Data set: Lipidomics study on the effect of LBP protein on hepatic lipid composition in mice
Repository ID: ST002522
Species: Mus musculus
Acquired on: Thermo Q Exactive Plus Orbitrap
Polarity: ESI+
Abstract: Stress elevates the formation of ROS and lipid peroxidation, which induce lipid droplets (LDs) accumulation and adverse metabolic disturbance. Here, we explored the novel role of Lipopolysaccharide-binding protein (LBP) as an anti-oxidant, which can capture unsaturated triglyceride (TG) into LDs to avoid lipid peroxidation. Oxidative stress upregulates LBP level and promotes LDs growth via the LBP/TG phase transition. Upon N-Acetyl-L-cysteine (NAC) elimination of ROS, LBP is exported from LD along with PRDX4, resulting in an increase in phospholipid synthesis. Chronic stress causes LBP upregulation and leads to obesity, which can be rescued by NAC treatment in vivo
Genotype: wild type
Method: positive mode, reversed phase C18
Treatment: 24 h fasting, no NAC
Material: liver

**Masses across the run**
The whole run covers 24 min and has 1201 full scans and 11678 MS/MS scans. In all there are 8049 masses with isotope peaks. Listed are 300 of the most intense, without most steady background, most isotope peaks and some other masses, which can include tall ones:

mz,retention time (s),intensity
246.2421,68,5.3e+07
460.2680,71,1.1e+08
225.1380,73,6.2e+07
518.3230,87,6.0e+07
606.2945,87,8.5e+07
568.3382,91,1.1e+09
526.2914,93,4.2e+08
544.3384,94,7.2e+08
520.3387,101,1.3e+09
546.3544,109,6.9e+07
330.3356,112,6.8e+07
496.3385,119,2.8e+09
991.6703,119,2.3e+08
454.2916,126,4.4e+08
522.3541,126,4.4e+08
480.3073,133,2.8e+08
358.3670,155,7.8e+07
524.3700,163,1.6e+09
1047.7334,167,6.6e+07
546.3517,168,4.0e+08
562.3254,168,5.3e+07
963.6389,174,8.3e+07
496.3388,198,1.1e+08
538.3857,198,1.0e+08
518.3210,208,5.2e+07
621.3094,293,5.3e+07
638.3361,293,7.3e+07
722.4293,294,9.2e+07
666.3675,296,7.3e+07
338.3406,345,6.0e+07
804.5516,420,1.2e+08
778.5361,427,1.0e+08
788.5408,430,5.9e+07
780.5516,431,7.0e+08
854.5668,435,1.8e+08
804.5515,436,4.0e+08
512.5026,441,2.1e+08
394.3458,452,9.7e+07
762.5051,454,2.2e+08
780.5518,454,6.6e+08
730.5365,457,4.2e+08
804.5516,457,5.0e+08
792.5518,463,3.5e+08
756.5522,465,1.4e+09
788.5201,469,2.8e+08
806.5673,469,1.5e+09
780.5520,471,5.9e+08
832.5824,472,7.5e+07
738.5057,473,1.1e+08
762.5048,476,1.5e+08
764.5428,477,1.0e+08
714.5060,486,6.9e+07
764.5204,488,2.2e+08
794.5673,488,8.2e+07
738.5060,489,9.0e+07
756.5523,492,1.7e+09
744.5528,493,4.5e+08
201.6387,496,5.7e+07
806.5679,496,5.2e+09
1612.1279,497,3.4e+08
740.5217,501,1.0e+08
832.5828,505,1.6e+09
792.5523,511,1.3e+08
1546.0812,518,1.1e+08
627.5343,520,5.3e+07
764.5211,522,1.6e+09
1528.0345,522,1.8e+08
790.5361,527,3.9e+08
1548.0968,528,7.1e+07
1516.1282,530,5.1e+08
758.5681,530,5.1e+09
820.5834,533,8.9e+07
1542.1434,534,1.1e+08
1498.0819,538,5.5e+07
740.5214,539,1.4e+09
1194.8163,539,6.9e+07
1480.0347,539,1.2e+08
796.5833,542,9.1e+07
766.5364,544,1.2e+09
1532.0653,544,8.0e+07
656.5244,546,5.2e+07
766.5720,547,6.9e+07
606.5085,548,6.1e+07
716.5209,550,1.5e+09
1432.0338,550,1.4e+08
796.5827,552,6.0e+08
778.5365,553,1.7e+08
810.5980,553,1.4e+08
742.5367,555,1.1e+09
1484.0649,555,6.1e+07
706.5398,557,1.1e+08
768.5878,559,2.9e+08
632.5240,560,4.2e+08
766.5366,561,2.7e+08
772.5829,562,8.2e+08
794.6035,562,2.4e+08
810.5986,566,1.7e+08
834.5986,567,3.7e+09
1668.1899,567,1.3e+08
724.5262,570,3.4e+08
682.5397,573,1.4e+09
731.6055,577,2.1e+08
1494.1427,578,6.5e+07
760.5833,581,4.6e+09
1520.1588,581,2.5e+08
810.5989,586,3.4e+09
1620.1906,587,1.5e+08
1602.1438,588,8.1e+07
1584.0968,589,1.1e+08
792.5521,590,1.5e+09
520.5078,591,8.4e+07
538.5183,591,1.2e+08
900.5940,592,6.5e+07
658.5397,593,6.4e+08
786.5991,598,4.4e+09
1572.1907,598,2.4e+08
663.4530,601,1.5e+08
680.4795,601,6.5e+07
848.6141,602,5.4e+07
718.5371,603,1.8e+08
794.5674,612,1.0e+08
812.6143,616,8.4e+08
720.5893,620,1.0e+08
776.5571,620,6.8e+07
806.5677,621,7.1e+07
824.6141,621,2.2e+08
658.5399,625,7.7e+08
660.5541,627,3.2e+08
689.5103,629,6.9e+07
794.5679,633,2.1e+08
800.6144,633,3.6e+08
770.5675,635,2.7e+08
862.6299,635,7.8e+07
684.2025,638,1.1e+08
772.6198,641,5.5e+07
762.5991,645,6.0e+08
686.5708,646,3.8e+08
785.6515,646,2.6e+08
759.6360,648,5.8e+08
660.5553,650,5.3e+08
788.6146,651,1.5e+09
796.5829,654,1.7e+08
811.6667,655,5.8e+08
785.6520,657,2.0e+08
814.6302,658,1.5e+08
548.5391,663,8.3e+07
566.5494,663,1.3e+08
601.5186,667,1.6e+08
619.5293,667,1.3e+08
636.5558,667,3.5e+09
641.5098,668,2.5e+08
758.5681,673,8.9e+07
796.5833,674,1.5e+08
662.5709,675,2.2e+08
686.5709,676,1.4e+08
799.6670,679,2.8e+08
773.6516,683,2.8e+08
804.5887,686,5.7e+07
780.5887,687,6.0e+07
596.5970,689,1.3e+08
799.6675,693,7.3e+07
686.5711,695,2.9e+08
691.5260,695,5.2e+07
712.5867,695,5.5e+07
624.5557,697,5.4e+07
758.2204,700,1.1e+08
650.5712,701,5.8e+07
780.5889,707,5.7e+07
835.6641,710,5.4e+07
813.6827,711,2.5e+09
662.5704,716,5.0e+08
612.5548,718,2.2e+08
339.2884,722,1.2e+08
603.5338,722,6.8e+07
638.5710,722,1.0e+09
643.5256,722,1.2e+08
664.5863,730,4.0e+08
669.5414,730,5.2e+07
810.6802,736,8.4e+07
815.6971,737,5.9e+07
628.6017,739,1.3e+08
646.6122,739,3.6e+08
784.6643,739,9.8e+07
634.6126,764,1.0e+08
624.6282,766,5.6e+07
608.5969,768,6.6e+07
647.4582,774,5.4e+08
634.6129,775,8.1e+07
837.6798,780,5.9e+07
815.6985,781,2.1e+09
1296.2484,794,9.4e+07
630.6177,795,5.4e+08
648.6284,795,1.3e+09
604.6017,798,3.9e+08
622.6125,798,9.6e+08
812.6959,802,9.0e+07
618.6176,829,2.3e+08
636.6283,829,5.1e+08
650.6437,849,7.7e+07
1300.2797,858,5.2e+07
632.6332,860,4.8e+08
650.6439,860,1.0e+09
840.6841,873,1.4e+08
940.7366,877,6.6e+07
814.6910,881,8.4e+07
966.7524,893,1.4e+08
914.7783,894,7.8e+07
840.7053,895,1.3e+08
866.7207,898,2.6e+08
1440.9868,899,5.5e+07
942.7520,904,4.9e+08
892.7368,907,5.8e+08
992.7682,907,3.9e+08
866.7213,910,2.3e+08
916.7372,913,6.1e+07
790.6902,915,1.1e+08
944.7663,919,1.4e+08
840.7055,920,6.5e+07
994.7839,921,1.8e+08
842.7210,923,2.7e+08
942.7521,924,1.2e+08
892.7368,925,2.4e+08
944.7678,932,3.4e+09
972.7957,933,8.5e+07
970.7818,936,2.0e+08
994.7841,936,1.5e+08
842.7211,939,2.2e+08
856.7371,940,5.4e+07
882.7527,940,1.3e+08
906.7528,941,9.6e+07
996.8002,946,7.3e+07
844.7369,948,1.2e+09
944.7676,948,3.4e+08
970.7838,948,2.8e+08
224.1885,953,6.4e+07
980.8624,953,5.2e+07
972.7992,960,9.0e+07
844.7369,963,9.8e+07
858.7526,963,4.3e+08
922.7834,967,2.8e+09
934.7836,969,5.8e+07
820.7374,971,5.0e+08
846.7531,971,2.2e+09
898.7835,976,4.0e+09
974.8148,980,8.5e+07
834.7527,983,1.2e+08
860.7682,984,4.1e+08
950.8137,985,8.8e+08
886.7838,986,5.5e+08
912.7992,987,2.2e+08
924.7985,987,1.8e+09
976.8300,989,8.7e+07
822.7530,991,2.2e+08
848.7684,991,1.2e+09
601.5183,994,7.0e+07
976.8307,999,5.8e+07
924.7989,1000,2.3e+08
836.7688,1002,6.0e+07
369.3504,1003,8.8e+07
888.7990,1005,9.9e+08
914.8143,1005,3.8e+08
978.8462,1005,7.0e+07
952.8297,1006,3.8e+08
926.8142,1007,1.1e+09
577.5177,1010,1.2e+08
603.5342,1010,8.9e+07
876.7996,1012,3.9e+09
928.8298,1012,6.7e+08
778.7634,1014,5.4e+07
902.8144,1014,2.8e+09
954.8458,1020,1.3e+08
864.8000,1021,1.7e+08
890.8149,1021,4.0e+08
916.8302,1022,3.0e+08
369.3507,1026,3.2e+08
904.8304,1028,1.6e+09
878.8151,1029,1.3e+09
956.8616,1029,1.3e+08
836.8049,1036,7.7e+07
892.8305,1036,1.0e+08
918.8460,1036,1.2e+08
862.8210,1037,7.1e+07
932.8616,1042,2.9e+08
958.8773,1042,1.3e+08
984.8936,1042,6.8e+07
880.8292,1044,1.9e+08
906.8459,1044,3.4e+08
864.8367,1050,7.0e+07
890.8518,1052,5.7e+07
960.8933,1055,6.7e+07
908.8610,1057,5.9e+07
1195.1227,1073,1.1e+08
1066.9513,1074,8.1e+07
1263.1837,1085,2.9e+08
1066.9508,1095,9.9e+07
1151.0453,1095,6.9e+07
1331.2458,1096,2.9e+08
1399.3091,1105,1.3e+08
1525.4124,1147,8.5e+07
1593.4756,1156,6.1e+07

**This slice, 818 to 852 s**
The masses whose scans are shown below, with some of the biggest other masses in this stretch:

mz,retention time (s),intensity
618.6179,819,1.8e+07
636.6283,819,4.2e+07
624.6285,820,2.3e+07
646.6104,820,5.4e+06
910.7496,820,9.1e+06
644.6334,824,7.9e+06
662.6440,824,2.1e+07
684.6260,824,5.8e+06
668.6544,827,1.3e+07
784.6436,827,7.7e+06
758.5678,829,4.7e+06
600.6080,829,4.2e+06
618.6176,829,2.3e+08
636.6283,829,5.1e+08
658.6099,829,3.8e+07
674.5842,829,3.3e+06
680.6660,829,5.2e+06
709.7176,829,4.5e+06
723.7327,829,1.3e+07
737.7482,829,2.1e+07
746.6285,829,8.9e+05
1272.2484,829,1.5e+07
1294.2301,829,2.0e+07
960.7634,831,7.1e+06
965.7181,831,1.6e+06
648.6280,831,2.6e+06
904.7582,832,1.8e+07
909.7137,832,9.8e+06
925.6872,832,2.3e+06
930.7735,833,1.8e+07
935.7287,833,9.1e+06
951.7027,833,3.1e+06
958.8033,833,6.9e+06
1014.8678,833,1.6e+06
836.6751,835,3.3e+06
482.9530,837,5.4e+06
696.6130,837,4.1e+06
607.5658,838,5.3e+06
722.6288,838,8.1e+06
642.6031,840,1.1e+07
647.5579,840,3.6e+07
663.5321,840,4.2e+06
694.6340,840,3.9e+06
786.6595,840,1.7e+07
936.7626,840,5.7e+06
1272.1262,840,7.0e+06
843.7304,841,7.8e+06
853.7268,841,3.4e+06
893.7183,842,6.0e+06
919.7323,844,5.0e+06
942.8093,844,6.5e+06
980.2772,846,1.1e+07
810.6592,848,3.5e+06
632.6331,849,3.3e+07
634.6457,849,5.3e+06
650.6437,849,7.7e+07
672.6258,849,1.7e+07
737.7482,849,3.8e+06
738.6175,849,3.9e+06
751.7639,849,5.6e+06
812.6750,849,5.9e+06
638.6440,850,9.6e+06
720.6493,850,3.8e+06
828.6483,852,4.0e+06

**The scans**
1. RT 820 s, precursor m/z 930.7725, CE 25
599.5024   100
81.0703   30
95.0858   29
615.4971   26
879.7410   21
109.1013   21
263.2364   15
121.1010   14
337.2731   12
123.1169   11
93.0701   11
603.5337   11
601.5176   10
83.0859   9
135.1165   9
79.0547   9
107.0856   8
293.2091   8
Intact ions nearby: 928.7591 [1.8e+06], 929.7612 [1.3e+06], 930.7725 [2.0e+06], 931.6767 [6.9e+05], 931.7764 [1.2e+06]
Tentative composition C57H104NO8+.
Annotated peaks: 79.0547: C6H7+ | 81.0703: C6H9+ | 83.0859: C6H11+ | 93.0701: C7H9+ | 95.0858: C7H11+ | 107.0856: C8H11+ | 109.1013: C8H13+ | 121.1010: C9H13+ | 123.1169: C9H15+ | 135.1165: C10H15+ | 263.2364: C18H31O+ | 337.2731: C21H37O3+ | 599.5024: C39H67O4+ | 601.5176: C39H69O4+ | 603.5337: C39H71O4+ | 615.4971: C39H67O5+

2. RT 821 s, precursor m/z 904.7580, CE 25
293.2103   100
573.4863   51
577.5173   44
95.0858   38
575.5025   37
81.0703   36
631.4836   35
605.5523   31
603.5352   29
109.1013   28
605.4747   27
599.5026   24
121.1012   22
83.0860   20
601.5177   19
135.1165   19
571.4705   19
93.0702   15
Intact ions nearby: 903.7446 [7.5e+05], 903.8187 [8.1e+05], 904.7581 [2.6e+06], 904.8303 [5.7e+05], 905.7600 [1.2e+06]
The ion is C55H102NO8+.
Annotated peaks: 81.0703: C6H9+ | 83.0860: C6H11+ | 93.0702: C7H9+ | 95.0858: C7H11+ | 109.1013: C8H13+ | 121.1012: C9H13+ | 135.1165: C10H15+ | 293.2103: C18H29O3+ | 571.4705: C37H63O4+ | 573.4863: C37H65O4+ | 575.5025: C37H67O4+ | 599.5026: C39H67O4+ | 601.5177: C39H69O4+ | 603.5352: C39H71O4+ | 605.5523: C39H73O4+ | 631.4836: C38H65NO6+•

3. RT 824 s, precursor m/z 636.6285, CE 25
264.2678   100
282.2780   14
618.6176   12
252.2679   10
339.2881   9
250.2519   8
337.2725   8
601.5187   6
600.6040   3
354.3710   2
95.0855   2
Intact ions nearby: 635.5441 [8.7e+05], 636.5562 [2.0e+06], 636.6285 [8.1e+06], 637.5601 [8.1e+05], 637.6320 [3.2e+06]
The fragments point to ceramide: Cer 18:1;O2/23:0, C41H81NO3, [M+H]+.
Annotated peaks: 252.2679: C17H34N+ | 618.6176: C41H80NO2+

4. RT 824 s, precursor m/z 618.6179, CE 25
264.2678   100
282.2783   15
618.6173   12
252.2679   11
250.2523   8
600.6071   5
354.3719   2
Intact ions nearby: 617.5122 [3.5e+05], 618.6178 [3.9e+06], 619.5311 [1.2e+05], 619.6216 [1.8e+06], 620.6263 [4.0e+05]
Appears at about the same time as scan 3, and the two masses fit one molecule, C41H81NO3, as [M+H]+ there and [M+H-H2O]+ here. That would make the ion C41H80NO2+.

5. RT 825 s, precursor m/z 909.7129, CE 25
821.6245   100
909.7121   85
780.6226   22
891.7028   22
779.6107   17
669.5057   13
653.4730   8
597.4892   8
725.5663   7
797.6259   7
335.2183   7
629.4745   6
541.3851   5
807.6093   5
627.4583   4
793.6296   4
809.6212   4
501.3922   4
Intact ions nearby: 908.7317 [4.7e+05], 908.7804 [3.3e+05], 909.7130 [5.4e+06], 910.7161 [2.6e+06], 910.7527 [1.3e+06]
Comes out with scan 2, and the two masses fit one molecule, C55H98O8, as [M+NH4]+ there and [M+Na]+ here. That would make the ion C55H98NaO8+.
Annotated peaks: 335.2183: C18H32NaO4+ | 541.3851: C32H54NaO5+ | 627.4583: C37H64NaO6+ | 629.4745: C37H66NaO6+ | 669.5057: C40H70NaO6+ | 780.6226: C48H85NaO6+• | 793.6296: C49H86NaO6+ | 797.6259: C48H86NaO7+ | 807.6093: C49H84NaO7+ | 821.6245: C50H86NaO7+ | 891.7028: C55H96NaO7+ | 909.7121: C55H98NaO8+ (precursor)

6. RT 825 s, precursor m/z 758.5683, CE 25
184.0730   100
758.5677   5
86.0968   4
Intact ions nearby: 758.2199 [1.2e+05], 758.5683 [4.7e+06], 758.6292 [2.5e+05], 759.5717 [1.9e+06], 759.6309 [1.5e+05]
Lipid PC 34:2 (C42H80NO8P, [M+H]+); chains and positions are not fixed.
Annotated peaks: 184.0730: C5H15NO4P+ | 758.5677: C42H81NO8P+ (precursor)

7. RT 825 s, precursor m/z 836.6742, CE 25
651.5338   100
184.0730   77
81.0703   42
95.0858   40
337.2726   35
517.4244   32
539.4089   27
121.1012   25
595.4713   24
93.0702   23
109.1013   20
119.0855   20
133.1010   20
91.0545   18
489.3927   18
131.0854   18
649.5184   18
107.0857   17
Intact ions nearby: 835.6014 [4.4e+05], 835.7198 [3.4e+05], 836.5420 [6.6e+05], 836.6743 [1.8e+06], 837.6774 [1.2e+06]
triacylglycerol; TG 50:8; C53H86O6; [M+NH4]+.
Annotated peaks: 81.0703: C6H9+ | 91.0545: C7H7+ | 93.0702: C7H9+ | 95.0858: C7H11+ | 107.0857: C8H11+ | 109.1013: C8H13+ | 119.0855: C9H11+ | 121.1012: C9H13+ | 131.0854: C10H11+ | 133.1010: C10H13+ | 489.3927: C31H53O4+ | 517.4244: C33H57O4+ | 539.4089: C35H55O4+ | 595.4713: C39H63O4+ | 649.5184: C43H69O4+ | 651.5338: C43H71O4+

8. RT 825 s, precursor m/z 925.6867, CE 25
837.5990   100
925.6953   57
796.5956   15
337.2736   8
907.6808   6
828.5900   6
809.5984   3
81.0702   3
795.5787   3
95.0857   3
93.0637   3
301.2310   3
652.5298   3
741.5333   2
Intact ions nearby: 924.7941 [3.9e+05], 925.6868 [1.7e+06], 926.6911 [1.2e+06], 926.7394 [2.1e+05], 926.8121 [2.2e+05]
Elutes with scan 2, and the two masses fit one molecule, C55H98O8, as [M+NH4]+ there and [M+K]+ here. The ion is then C55H98KO8+.
Annotated peaks: 337.2736: C21H37O3+ | 796.5956: C48H85KO6+• | 837.5990: C50H86KO7+ | 907.6808: C55H96KO7+ | 925.6953: C55H98KO8+ (precursor)

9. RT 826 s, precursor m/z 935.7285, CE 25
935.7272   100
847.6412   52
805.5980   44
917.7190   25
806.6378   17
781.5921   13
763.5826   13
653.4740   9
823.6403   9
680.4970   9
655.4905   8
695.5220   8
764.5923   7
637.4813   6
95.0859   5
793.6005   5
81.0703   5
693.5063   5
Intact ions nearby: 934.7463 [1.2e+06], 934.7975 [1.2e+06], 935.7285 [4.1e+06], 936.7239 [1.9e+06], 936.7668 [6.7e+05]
Elutes with scan 1, and the two masses fit one molecule, C57H100O8, as [M+NH4]+ there and [M+Na]+ here. So this ion is probably C57H100NaO8+.
Annotated peaks: 81.0703: C6H9+ | 95.0859: C7H11+ | 653.4740: C39H66NaO6+ | 655.4905: C39H68NaO6+ | 680.4970: C41H69NaO6+• | 693.5063: C42H70NaO6+ | 695.5220: C42H72NaO6+ | 763.5826: C47H80NaO6+ | 764.5923: C47H81NaO6+• | 793.6005: C48H82NaO7+ | 805.5980: C49H82NaO7+ | 806.6378: C50H87NaO6+• | 823.6403: C50H88NaO7+ | 847.6412: C52H88NaO7+ | 917.7190: C57H98NaO7+ | 935.7272: C57H100NaO8+ (precursor)

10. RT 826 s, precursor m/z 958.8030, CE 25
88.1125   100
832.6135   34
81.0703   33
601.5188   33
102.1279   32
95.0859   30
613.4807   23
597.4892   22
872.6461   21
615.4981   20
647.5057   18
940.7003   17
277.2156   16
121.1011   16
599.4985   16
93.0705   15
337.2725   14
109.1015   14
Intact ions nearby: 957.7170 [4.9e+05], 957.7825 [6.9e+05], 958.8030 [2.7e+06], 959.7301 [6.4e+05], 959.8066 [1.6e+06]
By mass alone: 121.1011 C9H13+, 109.1015 C8H13+, 102.1279 C6H16N+, 95.0859 C7H11+, 93.0705 C7H9+, 88.1125 C5H14N+, 81.0703 C6H9+.

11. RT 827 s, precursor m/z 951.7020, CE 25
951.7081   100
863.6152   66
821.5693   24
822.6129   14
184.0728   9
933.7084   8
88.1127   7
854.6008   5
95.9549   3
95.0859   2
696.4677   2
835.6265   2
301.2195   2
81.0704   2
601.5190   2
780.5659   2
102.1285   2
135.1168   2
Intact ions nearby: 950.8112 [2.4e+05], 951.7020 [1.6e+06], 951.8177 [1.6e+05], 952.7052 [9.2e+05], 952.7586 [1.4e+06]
Comes out with scan 1, and together they fit one molecule, C57H100O8, as [M+NH4]+ there and [M+K]+ here. So this ion is probably C57H100KO8+.
Annotated peaks: 821.5693: C49H82KO7+ | 822.6129: C50H87KO6+• | 863.6152: C52H88KO7+ | 951.7081: C57H100KO8+ (precursor)

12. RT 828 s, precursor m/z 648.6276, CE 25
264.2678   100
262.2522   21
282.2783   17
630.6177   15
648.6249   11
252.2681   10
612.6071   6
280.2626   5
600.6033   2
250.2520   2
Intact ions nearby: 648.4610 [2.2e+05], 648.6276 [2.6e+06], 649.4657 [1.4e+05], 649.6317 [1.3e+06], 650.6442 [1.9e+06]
Level 3: Cer 18:1;O2/24:1 | C42H81NO3 | [M+H]+. Double-bond positions are not determined.
Annotated peaks: 252.2681: C17H34N+ | 262.2522: C18H32N+ | 612.6071: C42H78NO+ | 630.6177: C42H80NO2+ | 648.6249: C42H82NO3+ (precursor)

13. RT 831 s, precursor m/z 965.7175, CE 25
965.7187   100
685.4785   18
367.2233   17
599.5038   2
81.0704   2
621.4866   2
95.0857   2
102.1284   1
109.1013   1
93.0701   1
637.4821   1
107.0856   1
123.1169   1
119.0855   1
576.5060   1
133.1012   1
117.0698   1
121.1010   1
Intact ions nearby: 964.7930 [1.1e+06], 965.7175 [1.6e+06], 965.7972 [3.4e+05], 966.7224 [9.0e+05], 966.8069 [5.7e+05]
Tentative composition C61H98NaO7+. Another ion of the same compound would help confirm this.
Annotated peaks: 81.0704: C6H9+ | 93.0701: C7H9+ | 95.0857: C7H11+ | 109.1013: C8H13+ | 367.2233: C22H32NaO3+ | 685.4785: C43H66NaO5+ | 965.7187: C61H98NaO7+ (precursor)

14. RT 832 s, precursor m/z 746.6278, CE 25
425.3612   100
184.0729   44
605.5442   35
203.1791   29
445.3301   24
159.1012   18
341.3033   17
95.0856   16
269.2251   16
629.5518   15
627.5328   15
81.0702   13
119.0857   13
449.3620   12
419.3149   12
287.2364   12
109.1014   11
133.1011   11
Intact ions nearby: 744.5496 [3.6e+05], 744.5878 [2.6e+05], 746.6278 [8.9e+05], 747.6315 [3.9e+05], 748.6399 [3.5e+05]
By mass alone: 133.1011 C10H13+, 119.0857 C9H11+, 109.1014 C8H13+, 95.0856 C7H11+, 81.0702 C6H9+.

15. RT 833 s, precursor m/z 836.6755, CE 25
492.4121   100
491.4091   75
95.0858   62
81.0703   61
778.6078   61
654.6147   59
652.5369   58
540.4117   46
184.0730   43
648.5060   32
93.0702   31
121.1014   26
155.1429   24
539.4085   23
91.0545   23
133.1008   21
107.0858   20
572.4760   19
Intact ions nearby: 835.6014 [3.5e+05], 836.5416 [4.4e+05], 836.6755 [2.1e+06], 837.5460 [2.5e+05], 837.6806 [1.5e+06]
By mass alone: 133.1008 C10H13+, 121.1014 C9H13+, 107.0858 C8H11+, 95.0858 C7H11+, 93.0702 C7H9+, 91.0545 C7H7+, 81.0703 C6H9+.

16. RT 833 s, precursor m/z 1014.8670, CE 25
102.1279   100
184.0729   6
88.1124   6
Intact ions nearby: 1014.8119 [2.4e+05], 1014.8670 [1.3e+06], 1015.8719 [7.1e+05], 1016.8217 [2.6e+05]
By mass alone: 102.1279 C6H16N+, 88.1124 C5H14N+.

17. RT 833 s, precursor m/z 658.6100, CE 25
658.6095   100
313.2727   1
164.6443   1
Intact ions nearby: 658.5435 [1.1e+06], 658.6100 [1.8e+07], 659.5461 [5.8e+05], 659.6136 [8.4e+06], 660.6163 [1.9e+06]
Appears at about the same time as scan 3, and the two masses fit one molecule, C41H81NO3, as [M+H]+ there and [M+Na]+ here. So this ion is probably C41H81NNaO3+.

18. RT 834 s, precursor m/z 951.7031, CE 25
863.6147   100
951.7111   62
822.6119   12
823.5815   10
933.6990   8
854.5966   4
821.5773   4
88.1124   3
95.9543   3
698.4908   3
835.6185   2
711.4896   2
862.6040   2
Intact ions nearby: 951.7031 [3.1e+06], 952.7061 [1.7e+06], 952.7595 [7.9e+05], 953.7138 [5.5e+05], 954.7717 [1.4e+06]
This mass peaks at the same time as that of scan 1, and together they fit one molecule, C57H100O8, as [M+NH4]+ there and [M+K]+ here. That would make the ion C57H100KO8+.
Annotated peaks: 822.6119: C50H87KO6+• | 863.6147: C52H88KO7+ | 933.6990: C57H98KO7+ | 951.7111: C57H100KO8+ (precursor)

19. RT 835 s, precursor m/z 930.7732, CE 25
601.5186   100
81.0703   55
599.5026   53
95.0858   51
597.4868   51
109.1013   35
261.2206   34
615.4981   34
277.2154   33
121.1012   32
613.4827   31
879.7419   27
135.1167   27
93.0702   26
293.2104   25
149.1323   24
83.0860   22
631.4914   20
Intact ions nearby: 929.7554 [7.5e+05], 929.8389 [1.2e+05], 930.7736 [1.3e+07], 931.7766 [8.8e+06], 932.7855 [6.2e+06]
Tentative composition C57H104NO8+.
Annotated peaks: 81.0703: C6H9+ | 83.0860: C6H11+ | 93.0702: C7H9+ | 95.0858: C7H11+ | 109.1013: C8H13+ | 121.1012: C9H13+ | 135.1167: C10H15+ | 149.1323: C11H17+ | 261.2206: C18H29O+ | 293.2104: C18H29O3+ | 597.4868: C39H65O4+ | 599.5026: C39H67O4+ | 601.5186: C39H69O4+ | 613.4827: C39H65O5+ | 615.4981: C39H67O5+ | 631.4914: C39H67O6+

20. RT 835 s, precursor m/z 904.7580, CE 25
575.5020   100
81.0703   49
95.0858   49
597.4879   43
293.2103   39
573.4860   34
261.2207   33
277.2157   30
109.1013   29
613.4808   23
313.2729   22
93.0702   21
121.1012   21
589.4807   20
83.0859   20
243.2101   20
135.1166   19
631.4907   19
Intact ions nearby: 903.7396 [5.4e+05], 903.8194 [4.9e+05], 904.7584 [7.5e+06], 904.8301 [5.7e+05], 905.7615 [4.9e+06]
Tentative composition C55H102NO8+.
Annotated peaks: 81.0703: C6H9+ | 83.0859: C6H11+ | 93.0702: C7H9+ | 95.0858: C7H11+ | 109.1013: C8H13+ | 121.1012: C9H13+ | 135.1166: C10H15+ | 243.2101: C18H27+ | 261.2207: C18H29O+ | 277.2157: C18H29O2+ | 293.2103: C18H29O3+ | 313.2729: C19H37O3+ | 575.5020: C37H67O4+

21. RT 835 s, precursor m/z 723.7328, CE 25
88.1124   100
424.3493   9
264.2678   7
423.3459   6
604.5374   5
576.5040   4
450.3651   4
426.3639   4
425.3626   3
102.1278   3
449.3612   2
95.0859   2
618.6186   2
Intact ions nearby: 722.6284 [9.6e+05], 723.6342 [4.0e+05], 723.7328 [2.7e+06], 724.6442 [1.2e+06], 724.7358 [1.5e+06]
By mass alone: 88.1124 C5H14N+. Tentative formulas, best first: C46H95N2O3+, score 0.38.

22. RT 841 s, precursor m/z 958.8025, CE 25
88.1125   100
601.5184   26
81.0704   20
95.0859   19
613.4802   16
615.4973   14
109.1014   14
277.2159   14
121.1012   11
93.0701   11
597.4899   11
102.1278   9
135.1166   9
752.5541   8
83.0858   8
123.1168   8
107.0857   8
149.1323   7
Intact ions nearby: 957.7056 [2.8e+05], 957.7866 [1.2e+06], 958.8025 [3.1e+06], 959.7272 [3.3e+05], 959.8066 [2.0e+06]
By mass alone: 149.1323 C11H17+, 135.1166 C10H15+, 123.1168 C9H15+, 121.1012 C9H13+, 109.1014 C8H13+, 107.0857 C8H11+, 102.1278 C6H16N+, 95.0859 C7H11+, 93.0701 C7H9+, 88.1125 C5H14N+, 83.0858 C6H11+, 81.0704 C6H9+.

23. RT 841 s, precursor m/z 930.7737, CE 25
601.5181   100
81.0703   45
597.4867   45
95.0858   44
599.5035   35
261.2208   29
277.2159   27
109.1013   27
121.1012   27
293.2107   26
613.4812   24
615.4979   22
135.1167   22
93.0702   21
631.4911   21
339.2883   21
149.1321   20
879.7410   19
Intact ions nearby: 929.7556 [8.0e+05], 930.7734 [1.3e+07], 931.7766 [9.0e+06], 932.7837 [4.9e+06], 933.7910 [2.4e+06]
Tentative composition C57H104NO8+.
Annotated peaks: 81.0703: C6H9+ | 93.0702: C7H9+ | 95.0858: C7H11+ | 109.1013: C8H13+ | 121.1012: C9H13+ | 135.1167: C10H15+ | 149.1321: C11H17+ | 261.2208: C18H29O+ | 277.2159: C18H29O2+ | 293.2107: C18H29O3+ | 597.4867: C39H65O4+ | 599.5035: C39H67O4+ | 601.5181: C39H69O4+ | 613.4812: C39H65O5+ | 615.4979: C39H67O5+

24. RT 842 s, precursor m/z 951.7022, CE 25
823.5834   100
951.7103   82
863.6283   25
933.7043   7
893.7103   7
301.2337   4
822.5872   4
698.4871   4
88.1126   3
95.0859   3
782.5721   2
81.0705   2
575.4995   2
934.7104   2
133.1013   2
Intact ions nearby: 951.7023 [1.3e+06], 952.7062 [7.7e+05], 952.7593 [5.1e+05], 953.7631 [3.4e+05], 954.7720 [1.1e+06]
This mass peaks at the same time as that of scan 1, and together they fit one molecule, C57H100O8, as [M+NH4]+ there and [M+K]+ here. That would make the ion C57H100KO8+.
Annotated peaks: 823.5834: C49H84KO7+ | 951.7103: C57H100KO8+ (precursor)

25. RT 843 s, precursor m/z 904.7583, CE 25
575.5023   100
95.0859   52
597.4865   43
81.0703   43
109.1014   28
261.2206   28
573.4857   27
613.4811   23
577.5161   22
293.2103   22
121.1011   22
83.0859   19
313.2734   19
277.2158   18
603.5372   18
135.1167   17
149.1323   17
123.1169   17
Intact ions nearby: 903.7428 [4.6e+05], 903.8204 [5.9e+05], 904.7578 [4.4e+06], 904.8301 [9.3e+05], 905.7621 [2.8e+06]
Tentative composition C55H102NO8+.
Annotated peaks: 81.0703: C6H9+ | 83.0859: C6H11+ | 95.0859: C7H11+ | 109.1014: C8H13+ | 121.1011: C9H13+ | 123.1169: C9H15+ | 135.1167: C10H15+ | 149.1323: C11H17+ | 261.2206: C18H29O+ | 277.2158: C18H29O2+ | 293.2103: C18H29O3+ | 313.2734: C19H37O3+ | 575.5023: C37H67O4+ | 603.5372: C39H71O4+

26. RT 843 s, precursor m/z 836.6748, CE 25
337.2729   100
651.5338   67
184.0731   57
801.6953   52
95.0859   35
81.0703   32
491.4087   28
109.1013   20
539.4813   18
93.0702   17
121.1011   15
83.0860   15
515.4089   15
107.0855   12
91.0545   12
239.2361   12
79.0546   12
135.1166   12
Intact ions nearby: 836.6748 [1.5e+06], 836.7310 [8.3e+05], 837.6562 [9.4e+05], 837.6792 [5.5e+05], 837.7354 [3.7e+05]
By mass alone: 135.1166 C10H15+, 121.1011 C9H13+, 109.1013 C8H13+, 107.0855 C8H11+, 95.0859 C7H11+, 93.0702 C7H9+, 91.0545 C7H7+, 83.0860 C6H11+, 81.0703 C6H9+, 79.0546 C6H7+.

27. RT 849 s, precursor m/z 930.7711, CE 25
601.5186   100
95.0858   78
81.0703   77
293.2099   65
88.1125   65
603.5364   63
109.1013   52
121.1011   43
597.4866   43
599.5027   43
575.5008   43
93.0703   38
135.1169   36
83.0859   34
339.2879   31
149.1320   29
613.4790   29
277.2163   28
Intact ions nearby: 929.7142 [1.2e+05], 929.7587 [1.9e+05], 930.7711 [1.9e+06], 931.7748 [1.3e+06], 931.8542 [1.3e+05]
Tentative composition C57H104NO8+.
Annotated peaks: 81.0703: C6H9+ | 83.0859: C6H11+ | 93.0703: C7H9+ | 95.0858: C7H11+ | 109.1013: C8H13+ | 121.1011: C9H13+ | 135.1169: C10H15+ | 149.1320: C11H17+ | 277.2163: C18H29O2+ | 597.4866: C39H65O4+ | 599.5027: C39H67O4+ | 601.5186: C39H69O4+ | 603.5364: C39H71O4+

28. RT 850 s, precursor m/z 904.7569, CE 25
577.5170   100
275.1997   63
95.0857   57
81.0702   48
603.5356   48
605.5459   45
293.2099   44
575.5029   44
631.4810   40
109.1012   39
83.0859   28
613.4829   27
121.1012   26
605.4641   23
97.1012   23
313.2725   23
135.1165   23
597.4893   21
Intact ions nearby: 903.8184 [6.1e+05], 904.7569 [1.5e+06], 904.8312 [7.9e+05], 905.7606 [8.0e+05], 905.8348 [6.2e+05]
The ion is C55H102NO8+.
Annotated peaks: 81.0702: C6H9+ | 83.0859: C6H11+ | 95.0857: C7H11+ | 97.1012: C7H13+ | 109.1012: C8H13+ | 121.1012: C9H13+ | 135.1165: C10H15+ | 575.5029: C37H67O4+ | 603.5356: C39H71O4+ | 605.4641: C36H63NO6+• | 631.4810: C38H65NO6+•

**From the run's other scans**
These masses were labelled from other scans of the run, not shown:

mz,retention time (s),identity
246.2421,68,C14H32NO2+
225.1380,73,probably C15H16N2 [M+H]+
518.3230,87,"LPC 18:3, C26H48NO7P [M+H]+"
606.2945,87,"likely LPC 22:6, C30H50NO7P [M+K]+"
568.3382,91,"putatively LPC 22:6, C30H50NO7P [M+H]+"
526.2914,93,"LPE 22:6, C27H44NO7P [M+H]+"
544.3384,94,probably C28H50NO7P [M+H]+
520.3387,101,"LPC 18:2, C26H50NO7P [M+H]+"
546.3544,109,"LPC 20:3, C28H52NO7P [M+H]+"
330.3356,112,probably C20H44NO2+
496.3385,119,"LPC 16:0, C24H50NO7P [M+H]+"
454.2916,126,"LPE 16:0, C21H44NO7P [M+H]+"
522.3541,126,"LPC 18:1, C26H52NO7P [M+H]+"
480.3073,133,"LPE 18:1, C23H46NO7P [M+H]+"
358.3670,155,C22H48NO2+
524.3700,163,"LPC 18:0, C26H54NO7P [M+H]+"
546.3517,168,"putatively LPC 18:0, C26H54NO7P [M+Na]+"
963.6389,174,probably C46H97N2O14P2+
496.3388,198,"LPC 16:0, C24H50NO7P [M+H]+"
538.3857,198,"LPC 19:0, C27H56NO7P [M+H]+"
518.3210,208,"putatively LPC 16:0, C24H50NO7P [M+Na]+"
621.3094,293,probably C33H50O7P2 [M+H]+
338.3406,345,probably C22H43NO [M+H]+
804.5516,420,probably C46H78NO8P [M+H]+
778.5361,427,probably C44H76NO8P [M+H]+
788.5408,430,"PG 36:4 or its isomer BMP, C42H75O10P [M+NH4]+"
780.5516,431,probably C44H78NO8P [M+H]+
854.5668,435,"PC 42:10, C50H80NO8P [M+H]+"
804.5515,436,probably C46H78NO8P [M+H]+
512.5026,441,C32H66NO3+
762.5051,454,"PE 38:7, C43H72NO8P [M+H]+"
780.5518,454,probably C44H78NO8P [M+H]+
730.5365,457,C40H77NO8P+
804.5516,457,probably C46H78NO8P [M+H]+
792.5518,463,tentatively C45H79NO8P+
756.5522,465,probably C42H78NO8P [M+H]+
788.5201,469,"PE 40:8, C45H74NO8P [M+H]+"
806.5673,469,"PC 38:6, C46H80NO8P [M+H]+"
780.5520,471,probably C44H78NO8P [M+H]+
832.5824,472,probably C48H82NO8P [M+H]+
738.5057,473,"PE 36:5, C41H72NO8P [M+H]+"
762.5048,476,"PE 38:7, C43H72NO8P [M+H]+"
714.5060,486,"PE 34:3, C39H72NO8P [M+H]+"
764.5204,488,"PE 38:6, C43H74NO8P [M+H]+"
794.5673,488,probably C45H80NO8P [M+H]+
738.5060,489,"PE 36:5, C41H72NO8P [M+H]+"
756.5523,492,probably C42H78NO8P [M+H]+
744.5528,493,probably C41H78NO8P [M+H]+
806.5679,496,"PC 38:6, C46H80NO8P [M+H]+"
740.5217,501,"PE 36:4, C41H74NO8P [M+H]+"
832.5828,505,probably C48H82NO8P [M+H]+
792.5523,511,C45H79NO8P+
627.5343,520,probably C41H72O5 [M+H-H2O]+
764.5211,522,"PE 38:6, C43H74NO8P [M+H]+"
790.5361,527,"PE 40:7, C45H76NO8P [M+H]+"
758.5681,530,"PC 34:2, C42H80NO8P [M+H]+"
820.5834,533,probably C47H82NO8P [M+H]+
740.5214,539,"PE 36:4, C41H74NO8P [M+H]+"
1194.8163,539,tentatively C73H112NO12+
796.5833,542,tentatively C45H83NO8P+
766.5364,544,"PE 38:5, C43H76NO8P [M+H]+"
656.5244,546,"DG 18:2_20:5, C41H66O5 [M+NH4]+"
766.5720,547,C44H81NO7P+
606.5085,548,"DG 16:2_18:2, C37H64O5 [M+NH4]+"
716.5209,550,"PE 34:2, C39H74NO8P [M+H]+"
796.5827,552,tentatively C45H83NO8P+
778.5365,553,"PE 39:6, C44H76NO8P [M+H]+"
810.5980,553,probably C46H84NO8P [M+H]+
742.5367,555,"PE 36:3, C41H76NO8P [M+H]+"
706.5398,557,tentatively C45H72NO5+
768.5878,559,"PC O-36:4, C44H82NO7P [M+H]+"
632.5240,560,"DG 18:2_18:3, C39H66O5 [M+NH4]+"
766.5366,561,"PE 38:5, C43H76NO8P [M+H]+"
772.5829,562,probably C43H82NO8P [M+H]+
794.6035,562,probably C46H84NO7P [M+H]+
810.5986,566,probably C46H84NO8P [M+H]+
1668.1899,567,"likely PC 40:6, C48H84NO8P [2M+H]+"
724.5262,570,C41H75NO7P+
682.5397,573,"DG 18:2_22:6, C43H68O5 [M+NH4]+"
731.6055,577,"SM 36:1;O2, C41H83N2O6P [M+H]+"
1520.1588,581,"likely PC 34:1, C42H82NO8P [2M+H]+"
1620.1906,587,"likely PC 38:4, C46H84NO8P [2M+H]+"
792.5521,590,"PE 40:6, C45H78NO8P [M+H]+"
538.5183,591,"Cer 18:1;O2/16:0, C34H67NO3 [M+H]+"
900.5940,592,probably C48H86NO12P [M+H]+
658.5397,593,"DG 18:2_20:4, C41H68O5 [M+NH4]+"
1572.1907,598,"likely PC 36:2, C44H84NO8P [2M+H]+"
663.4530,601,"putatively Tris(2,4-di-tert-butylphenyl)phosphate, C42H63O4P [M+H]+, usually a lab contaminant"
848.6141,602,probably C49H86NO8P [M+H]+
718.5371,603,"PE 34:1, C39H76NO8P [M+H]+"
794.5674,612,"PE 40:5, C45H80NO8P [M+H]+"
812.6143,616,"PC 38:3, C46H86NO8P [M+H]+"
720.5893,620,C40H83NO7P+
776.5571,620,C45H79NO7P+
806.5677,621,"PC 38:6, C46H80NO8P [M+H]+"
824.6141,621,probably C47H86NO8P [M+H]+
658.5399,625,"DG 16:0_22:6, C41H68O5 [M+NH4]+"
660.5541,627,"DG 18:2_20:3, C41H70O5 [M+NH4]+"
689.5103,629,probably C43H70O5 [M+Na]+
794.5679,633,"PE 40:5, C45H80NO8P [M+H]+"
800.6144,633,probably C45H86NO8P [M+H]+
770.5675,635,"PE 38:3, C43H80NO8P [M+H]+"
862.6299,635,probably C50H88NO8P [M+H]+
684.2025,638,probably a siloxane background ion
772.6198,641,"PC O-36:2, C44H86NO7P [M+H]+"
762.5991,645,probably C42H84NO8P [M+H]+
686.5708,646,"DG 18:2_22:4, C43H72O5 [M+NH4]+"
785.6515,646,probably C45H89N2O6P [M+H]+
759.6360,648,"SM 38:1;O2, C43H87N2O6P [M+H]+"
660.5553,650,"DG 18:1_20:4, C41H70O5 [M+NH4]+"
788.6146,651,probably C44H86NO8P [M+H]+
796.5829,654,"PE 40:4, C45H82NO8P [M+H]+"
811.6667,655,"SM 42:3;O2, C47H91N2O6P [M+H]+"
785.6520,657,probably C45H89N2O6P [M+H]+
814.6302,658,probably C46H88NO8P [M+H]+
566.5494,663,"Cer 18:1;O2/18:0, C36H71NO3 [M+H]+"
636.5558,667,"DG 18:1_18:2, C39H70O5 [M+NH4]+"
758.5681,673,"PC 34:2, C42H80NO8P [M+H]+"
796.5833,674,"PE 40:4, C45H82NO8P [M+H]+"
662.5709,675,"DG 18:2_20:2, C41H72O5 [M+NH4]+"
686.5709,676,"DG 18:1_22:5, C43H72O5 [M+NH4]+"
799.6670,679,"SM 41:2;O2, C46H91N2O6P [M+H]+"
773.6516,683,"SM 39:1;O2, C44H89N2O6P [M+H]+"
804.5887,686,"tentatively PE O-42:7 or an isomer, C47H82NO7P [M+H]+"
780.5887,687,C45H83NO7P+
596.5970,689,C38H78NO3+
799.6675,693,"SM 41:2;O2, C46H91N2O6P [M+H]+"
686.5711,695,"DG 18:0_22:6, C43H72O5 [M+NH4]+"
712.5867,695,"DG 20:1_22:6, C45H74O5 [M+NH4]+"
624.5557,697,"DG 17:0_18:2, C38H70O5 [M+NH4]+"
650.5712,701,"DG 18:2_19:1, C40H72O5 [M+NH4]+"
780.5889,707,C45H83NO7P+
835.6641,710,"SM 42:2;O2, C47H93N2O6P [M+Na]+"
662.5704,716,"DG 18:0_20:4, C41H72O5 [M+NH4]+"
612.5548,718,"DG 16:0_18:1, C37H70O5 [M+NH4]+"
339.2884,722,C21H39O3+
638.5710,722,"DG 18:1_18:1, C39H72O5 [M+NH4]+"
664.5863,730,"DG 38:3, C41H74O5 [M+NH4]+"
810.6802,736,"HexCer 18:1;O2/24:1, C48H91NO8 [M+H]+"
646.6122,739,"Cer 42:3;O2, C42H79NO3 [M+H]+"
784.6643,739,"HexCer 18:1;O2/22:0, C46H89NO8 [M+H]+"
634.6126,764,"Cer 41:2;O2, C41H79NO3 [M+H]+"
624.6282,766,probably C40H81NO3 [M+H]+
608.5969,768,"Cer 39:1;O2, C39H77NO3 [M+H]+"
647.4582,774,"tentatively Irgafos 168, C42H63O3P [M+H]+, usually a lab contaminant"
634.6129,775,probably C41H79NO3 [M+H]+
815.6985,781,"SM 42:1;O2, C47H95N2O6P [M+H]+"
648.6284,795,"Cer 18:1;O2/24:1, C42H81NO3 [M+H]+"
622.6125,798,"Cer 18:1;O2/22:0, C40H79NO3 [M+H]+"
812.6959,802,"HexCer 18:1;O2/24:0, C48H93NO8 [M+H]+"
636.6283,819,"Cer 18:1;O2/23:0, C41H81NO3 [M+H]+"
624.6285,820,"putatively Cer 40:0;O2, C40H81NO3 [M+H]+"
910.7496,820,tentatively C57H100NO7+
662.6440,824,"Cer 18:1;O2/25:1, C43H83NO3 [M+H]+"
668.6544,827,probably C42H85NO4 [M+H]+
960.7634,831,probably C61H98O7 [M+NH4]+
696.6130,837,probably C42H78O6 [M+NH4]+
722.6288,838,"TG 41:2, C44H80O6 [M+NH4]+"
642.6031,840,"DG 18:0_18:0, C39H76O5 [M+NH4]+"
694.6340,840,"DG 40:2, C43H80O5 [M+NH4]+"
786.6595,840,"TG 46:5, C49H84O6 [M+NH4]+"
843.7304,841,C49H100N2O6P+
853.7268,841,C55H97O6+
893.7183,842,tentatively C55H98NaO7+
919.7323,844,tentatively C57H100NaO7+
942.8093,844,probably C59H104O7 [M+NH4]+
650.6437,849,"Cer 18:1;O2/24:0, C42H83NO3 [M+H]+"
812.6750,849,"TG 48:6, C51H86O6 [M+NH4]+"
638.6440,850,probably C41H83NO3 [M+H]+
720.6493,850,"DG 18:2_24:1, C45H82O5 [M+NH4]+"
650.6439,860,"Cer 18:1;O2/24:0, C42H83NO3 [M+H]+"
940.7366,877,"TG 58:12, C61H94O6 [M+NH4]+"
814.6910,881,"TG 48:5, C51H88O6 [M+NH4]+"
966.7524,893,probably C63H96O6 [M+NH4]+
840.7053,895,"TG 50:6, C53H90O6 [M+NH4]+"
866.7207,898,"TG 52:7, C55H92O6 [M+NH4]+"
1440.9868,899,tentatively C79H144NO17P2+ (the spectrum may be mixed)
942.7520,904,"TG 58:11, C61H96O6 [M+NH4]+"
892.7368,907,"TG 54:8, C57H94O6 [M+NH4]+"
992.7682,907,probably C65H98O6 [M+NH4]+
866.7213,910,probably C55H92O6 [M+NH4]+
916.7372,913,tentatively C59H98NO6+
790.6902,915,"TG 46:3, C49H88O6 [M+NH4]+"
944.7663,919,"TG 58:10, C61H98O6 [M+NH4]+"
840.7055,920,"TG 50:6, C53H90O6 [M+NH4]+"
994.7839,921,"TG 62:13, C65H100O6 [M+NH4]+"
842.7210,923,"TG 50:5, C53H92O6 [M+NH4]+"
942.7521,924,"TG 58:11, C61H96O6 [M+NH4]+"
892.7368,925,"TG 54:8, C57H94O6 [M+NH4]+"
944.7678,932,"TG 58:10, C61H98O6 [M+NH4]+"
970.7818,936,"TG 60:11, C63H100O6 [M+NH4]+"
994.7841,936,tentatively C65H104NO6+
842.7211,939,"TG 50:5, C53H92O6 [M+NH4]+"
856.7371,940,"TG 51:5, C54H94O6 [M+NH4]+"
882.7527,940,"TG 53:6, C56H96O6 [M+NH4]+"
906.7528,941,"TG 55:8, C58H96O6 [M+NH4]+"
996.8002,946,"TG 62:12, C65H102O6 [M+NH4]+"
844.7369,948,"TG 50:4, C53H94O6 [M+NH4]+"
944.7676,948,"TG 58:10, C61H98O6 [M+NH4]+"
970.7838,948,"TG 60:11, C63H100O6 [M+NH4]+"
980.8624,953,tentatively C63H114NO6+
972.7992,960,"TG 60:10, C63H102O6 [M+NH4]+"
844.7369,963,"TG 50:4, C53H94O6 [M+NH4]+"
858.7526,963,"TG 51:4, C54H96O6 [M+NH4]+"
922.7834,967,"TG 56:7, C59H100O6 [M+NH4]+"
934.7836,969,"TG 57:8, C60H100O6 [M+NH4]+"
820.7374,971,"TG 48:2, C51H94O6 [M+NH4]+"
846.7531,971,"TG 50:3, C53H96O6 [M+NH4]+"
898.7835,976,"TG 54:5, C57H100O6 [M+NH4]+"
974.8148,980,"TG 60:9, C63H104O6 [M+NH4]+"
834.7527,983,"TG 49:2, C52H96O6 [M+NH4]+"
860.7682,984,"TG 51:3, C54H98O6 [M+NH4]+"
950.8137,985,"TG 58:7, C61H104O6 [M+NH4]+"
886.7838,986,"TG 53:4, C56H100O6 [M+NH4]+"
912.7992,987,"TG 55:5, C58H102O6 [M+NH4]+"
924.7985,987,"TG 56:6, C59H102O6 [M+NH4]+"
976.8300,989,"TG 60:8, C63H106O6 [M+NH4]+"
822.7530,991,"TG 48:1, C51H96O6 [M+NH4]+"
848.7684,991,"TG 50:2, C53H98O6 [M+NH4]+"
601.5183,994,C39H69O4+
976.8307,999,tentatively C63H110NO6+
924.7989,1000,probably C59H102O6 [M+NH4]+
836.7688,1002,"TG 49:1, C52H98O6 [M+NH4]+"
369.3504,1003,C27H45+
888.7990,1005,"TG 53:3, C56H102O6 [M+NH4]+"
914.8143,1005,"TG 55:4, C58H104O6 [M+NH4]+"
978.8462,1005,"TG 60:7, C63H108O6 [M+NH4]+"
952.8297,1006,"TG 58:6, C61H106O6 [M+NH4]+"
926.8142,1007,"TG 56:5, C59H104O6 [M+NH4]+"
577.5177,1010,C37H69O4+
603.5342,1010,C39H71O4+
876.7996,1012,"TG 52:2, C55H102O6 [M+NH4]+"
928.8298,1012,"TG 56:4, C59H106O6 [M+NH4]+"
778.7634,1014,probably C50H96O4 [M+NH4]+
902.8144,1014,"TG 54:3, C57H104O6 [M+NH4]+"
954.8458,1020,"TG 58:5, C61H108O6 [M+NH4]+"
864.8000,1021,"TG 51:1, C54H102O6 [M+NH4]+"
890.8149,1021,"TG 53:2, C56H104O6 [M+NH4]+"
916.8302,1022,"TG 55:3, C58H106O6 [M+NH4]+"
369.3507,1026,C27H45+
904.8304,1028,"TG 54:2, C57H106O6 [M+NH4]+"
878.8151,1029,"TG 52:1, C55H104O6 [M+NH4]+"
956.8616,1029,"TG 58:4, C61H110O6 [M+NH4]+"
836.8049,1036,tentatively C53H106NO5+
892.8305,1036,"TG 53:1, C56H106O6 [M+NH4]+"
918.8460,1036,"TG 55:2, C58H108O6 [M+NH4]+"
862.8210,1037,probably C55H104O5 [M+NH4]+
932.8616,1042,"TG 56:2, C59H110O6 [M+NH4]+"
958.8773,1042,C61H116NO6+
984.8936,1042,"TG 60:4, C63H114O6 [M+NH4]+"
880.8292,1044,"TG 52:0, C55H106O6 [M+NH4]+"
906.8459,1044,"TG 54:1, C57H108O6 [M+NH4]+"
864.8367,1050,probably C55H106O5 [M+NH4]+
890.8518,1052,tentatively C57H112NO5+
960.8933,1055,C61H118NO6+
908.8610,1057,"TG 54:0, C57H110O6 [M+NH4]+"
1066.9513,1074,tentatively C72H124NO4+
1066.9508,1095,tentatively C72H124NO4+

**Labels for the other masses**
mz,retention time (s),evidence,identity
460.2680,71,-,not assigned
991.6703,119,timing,probably [2M+H]+ of the molecule that gives 496.3385 (LPC 16:0)
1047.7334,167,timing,probably [2M+H]+ of the molecule that gives 524.3700 (LPC 18:0)
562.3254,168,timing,probably [M+K]+ of the molecule that gives 546.3517 (putatively LPC 18:0)
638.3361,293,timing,probably [M+NH4]+ of the molecule that gives 621.3094 (C33H50O7P2)
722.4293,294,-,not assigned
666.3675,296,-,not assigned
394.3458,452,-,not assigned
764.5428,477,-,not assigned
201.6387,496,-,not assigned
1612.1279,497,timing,probably [2M+H]+ of the molecule that gives 806.5679 (PC 38:6)
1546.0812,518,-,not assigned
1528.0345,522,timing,probably [2M+H]+ of the molecule that gives 764.5211 (PE 38:6)
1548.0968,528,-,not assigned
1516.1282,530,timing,probably [2M+H]+ of the molecule that gives 758.5681 (PC 34:2)
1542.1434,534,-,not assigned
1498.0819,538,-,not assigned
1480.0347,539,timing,probably [2M+H]+ of the molecule that gives 740.5214 (PE 36:4)
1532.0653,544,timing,probably [2M+H]+ of the molecule that gives 766.5364 (PE 38:5)
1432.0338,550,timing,probably [2M+H]+ of the molecule that gives 716.5209 (PE 34:2)
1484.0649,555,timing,probably [2M+H]+ of the molecule that gives 742.5367 (PE 36:3)
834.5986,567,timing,probably [M+H]+ of the molecule that gives 1668.1899 (likely PC 40:6)
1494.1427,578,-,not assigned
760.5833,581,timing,probably [M+H]+ of the molecule that gives 1520.1588 (likely PC 34:1)
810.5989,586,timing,probably [M+H]+ of the molecule that gives 1620.1906 (likely PC 38:4)
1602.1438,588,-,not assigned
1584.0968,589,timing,probably [2M+H]+ of the molecule that gives 792.5521 (PE 40:6)
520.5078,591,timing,probably [M+H-H2O]+ of the molecule that gives 538.5183 (Cer 18:1;O2/16:0)
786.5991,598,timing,probably [M+H]+ of the molecule that gives 1572.1907 (likely PC 36:2)
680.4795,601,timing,"probably [M+NH4]+ of the molecule that gives 663.4530 (putatively Tris(2,4-di-tert-butylphenyl)phosphate), usually a lab contaminant"
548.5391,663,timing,probably [M+H-H2O]+ of the molecule that gives 566.5494 (Cer 18:1;O2/18:0)
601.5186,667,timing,probably [M+H-H2O]+ of the molecule that gives 636.5558 (DG 18:1_18:2)
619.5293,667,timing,probably [M+H]+ of the molecule that gives 636.5558 (DG 18:1_18:2)
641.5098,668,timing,probably [M+Na]+ of the molecule that gives 636.5558 (DG 18:1_18:2)
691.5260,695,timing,probably [M+Na]+ of the molecule that gives 686.5711 (DG 18:0_22:6)
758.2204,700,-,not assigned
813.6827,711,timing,probably [M+H]+ of the molecule that gives 835.6641 (SM 42:2;O2)
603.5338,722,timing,probably [M+H-H2O]+ of the molecule that gives 638.5710 (DG 18:1_18:1)
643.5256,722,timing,probably [M+Na]+ of the molecule that gives 638.5710 (DG 18:1_18:1)
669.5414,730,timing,probably [M+Na]+ of the molecule that gives 664.5863 (DG 38:3)
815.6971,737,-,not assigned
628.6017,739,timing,probably [M+H-H2O]+ of the molecule that gives 646.6122 (Cer 42:3;O2)
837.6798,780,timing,probably [M+Na]+ of the molecule that gives 815.6985 (SM 42:1;O2)
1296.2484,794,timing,probably [2M+H]+ of the molecule that gives 648.6284 (Cer 18:1;O2/24:1)
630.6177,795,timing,probably [M+H-H2O]+ of the molecule that gives 648.6284 (Cer 18:1;O2/24:1)
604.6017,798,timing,probably [M+H-H2O]+ of the molecule that gives 622.6125 (Cer 18:1;O2/22:0)
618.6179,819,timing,probably [M+H-H2O]+ of the molecule that gives 636.6283 (Cer 18:1;O2/23:0)
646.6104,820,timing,probably [M+Na]+ of the molecule that gives 624.6285 (putatively Cer 40:0;O2)
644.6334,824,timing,probably [M+H-H2O]+ of the molecule that gives 662.6440 (Cer 18:1;O2/25:1)
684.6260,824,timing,probably [M+Na]+ of the molecule that gives 662.6440 (Cer 18:1;O2/25:1)
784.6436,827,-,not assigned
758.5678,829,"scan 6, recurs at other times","PC 34:2, C42H80NO8P [M+H]+ (perhaps background, or a peak's tail)"
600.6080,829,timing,probably [M+H-2H2O]+ of the molecule that gives 636.6283 (Cer 18:1;O2/23:0)
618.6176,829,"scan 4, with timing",probably [M+H-H2O]+ of the molecule that gives 636.6283 (Cer 18:1;O2/23:0)
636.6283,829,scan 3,"Cer 18:1;O2/23:0, C41H81NO3 [M+H]+"
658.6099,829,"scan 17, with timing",probably [M+Na]+ of the molecule that gives 636.6283 (Cer 18:1;O2/23:0)
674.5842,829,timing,probably [M+K]+ of the molecule that gives 636.6283 (Cer 18:1;O2/23:0)
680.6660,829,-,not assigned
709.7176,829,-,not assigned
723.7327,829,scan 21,not assigned
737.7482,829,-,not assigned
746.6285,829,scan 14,not assigned
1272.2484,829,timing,probably [2M+H]+ of the molecule that gives 636.6283 (Cer 18:1;O2/23:0)
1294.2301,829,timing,probably [2M+Na]+ of the molecule that gives 636.6283 (Cer 18:1;O2/23:0)
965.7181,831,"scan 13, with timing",probably [M+Na]+ of the molecule that gives 960.7634 (C61H98O7)
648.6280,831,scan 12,"Cer 18:1;O2/24:1, C42H81NO3 [M+H]+"
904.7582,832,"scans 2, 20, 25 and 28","C55H102NO8+, which with 909.7137 and 925.6872 fits [M+NH4]+ of C55H98O8"
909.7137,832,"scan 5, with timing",probably [M+Na]+ of the molecule that gives 904.7582 (C55H98O8)
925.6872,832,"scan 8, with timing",probably [M+K]+ of the molecule that gives 904.7582 (C55H98O8)
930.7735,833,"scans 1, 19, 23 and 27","tentatively C57H104NO8+, which with 935.7287 and 951.7027 fits [M+NH4]+ of C57H100O8"
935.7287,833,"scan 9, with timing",probably [M+Na]+ of the molecule that gives 930.7735 (tentatively C57H100O8)
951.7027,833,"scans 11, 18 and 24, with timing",probably [M+K]+ of the molecule that gives 930.7735 (tentatively C57H100O8)
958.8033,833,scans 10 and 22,not assigned
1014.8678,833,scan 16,not assigned
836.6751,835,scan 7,"TG 50:8, C53H86O6 [M+NH4]+"
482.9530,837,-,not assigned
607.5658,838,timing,probably [M+H-H2O]+ of the molecule that gives 642.6031 (DG 18:0_18:0)
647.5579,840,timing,probably [M+Na]+ of the molecule that gives 642.6031 (DG 18:0_18:0)
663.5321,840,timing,probably [M+K]+ of the molecule that gives 642.6031 (DG 18:0_18:0)
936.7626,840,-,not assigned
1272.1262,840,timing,probably [2M+Na]+ of the molecule that gives 642.6031 (DG 18:0_18:0)
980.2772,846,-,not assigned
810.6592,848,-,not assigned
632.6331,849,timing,probably [M+H-H2O]+ of the molecule that gives 650.6437 (Cer 18:1;O2/24:0)
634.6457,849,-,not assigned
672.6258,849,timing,probably [M+Na]+ of the molecule that gives 650.6437 (Cer 18:1;O2/24:0)
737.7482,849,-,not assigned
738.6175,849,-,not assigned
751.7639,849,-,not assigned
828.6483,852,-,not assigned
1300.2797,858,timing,probably [2M+H]+ of the molecule that gives 650.6439 (Cer 18:1;O2/24:0)
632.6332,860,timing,probably [M+H-H2O]+ of the molecule that gives 650.6439 (Cer 18:1;O2/24:0)
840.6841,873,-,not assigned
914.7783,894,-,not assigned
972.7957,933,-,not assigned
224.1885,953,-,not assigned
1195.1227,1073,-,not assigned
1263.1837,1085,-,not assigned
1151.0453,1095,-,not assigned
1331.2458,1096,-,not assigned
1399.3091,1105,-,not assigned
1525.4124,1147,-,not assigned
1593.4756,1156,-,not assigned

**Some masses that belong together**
- At 119 s, 2 masses probably come from one molecule, LPC 16:0 (C24H50NO7P): 496.3385 [M+H]+ and 991.6703 [2M+H]+.
- At 163 s, 2 masses probably come from one molecule, LPC 18:0 (C26H54NO7P): 524.3700 [M+H]+ and 1047.7334 [2M+H]+.
- At 168 s, 2 masses probably come from one molecule, putatively LPC 18:0 (C26H54NO7P): 546.3517 [M+Na]+ and 562.3254 [M+K]+.
- At 293 s, 2 masses probably come from one molecule, C33H50O7P2: 621.3094 [M+H]+ and 638.3361 [M+NH4]+.
- At 496 s, 2 masses probably come from one molecule, PC 38:6 (C46H80NO8P): 806.5679 [M+H]+ and 1612.1279 [2M+H]+.
- At 522 s, 2 masses probably come from one molecule, PE 38:6 (C43H74NO8P): 764.5211 [M+H]+ and 1528.0345 [2M+H]+.
- At 530 s, 2 masses probably come from one molecule, PC 34:2 (C42H80NO8P): 758.5681 [M+H]+ and 1516.1282 [2M+H]+.
- At 539 s, 2 masses probably come from one molecule, PE 36:4 (C41H74NO8P): 740.5214 [M+H]+ and 1480.0347 [2M+H]+.
- At 544 s, 2 masses probably come from one molecule, PE 38:5 (C43H76NO8P): 766.5364 [M+H]+ and 1532.0653 [2M+H]+.
- At 550 s, 2 masses probably come from one molecule, PE 34:2 (C39H74NO8P): 716.5209 [M+H]+ and 1432.0338 [2M+H]+.
- At 555 s, 2 masses probably come from one molecule, PE 36:3 (C41H76NO8P): 742.5367 [M+H]+ and 1484.0649 [2M+H]+.
- At 567 s, 2 masses probably come from one molecule, likely PC 40:6 (C48H84NO8P): 1668.1899 [2M+H]+ and 834.5986 [M+H]+.
- At 581 s, 2 masses probably come from one molecule, likely PC 34:1 (C42H82NO8P): 1520.1588 [2M+H]+ and 760.5833 [M+H]+.
- At 587 s, 2 masses probably come from one molecule, likely PC 38:4 (C46H84NO8P): 1620.1906 [2M+H]+ and 810.5989 [M+H]+.
- At 590 s, 2 masses probably come from one molecule, PE 40:6 (C45H78NO8P): 792.5521 [M+H]+ and 1584.0968 [2M+H]+.
- At 591 s, 2 masses probably come from one molecule, Cer 18:1;O2/16:0 (C34H67NO3): 538.5183 [M+H]+ and 520.5078 [M+H-H2O]+.
- At 598 s, 2 masses probably come from one molecule, likely PC 36:2 (C44H84NO8P): 1572.1907 [2M+H]+ and 786.5991 [M+H]+.
- At 601 s, 2 masses probably come from one molecule, putatively Tris(2,4-di-tert-butylphenyl)phosphate (C42H63O4P), usually a lab contaminant: 663.4530 [M+H]+ and 680.4795 [M+NH4]+.
- At 663 s, 2 masses probably come from one molecule, Cer 18:1;O2/18:0 (C36H71NO3): 566.5494 [M+H]+ and 548.5391 [M+H-H2O]+.
- At 667 s, 4 masses probably come from one molecule, DG 18:1_18:2 (C39H70O5): 636.5558 [M+NH4]+, 619.5293 [M+H]+, 641.5098 [M+Na]+ and 601.5186 [M+H-H2O]+.
- At 695 s, 2 masses probably come from one molecule, DG 18:0_22:6 (C43H72O5): 686.5711 [M+NH4]+ and 691.5260 [M+Na]+.
- At 710 s, 2 masses probably come from one molecule, SM 42:2;O2 (C47H93N2O6P): 835.6641 [M+Na]+ and 813.6827 [M+H]+.
- At 722 s, 3 masses probably come from one molecule, DG 18:1_18:1 (C39H72O5): 638.5710 [M+NH4]+, 643.5256 [M+Na]+ and 603.5338 [M+H-H2O]+.
- At 730 s, 2 masses probably come from one molecule, DG 38:3 (C41H74O5): 664.5863 [M+NH4]+ and 669.5414 [M+Na]+.
- At 739 s, 2 masses probably come from one molecule, Cer 42:3;O2 (C42H79NO3): 646.6122 [M+H]+ and 628.6017 [M+H-H2O]+.
- At 781 s, 2 masses probably come from one molecule, SM 42:1;O2 (C47H95N2O6P): 815.6985 [M+H]+ and 837.6798 [M+Na]+.
- At 795 s, 3 masses probably come from one molecule, Cer 18:1;O2/24:1 (C42H81NO3): 648.6284 [M+H]+, 630.6177 [M+H-H2O]+ and 1296.2484 [2M+H]+.
- At 798 s, 2 masses probably come from one molecule, Cer 18:1;O2/22:0 (C40H79NO3): 622.6125 [M+H]+ and 604.6017 [M+H-H2O]+.
- At 819 s, 2 masses probably come from one molecule, Cer 18:1;O2/23:0 (C41H81NO3): 636.6283 [M+H]+ and 618.6179 [M+H-H2O]+.
- At 820 s, 2 masses probably come from one molecule, putatively Cer 40:0;O2 (C40H81NO3): 624.6285 [M+H]+ and 646.6104 [M+Na]+.
- At 824 s, 3 masses probably come from one molecule, Cer 18:1;O2/25:1 (C43H83NO3): 662.6440 [M+H]+, 684.6260 [M+Na]+ and 644.6334 [M+H-H2O]+.
- At 829 s, 7 masses probably come from one molecule, Cer 18:1;O2/23:0 (C41H81NO3): 636.6283 [M+H]+, 658.6099 [M+Na]+, 674.5842 [M+K]+, 618.6176 [M+H-H2O]+, 600.6080 [M+H-2H2O]+, 1272.2484 [2M+H]+ and 1294.2301 [2M+Na]+.
- At 831 s, 2 masses probably come from one molecule, C61H98O7: 960.7634 [M+NH4]+ and 965.7181 [M+Na]+.
- At 832 s, 3 masses probably come from one molecule, C55H98O8: 904.7582 [M+NH4]+, 909.7137 [M+Na]+ and 925.6872 [M+K]+.
- At 833 s, 3 masses probably come from one molecule, C57H100O8: 930.7735 [M+NH4]+, 935.7287 [M+Na]+ and 951.7027 [M+K]+.
- At 840 s, 5 masses probably come from one molecule, DG 18:0_18:0 (C39H76O5): 642.6031 [M+NH4]+, 647.5579 [M+Na]+, 663.5321 [M+K]+, 607.5658 [M+H-H2O]+ and 1272.1262 [2M+Na]+.
- At 849 s, 3 masses probably come from one molecule, Cer 18:1;O2/24:0 (C42H83NO3): 650.6437 [M+H]+, 672.6258 [M+Na]+ and 632.6331 [M+H-H2O]+.
- At 860 s, 3 masses probably come from one molecule, Cer 18:1;O2/24:0 (C42H83NO3): 650.6439 [M+H]+, 632.6332 [M+H-H2O]+ and 1300.2797 [2M+H]+.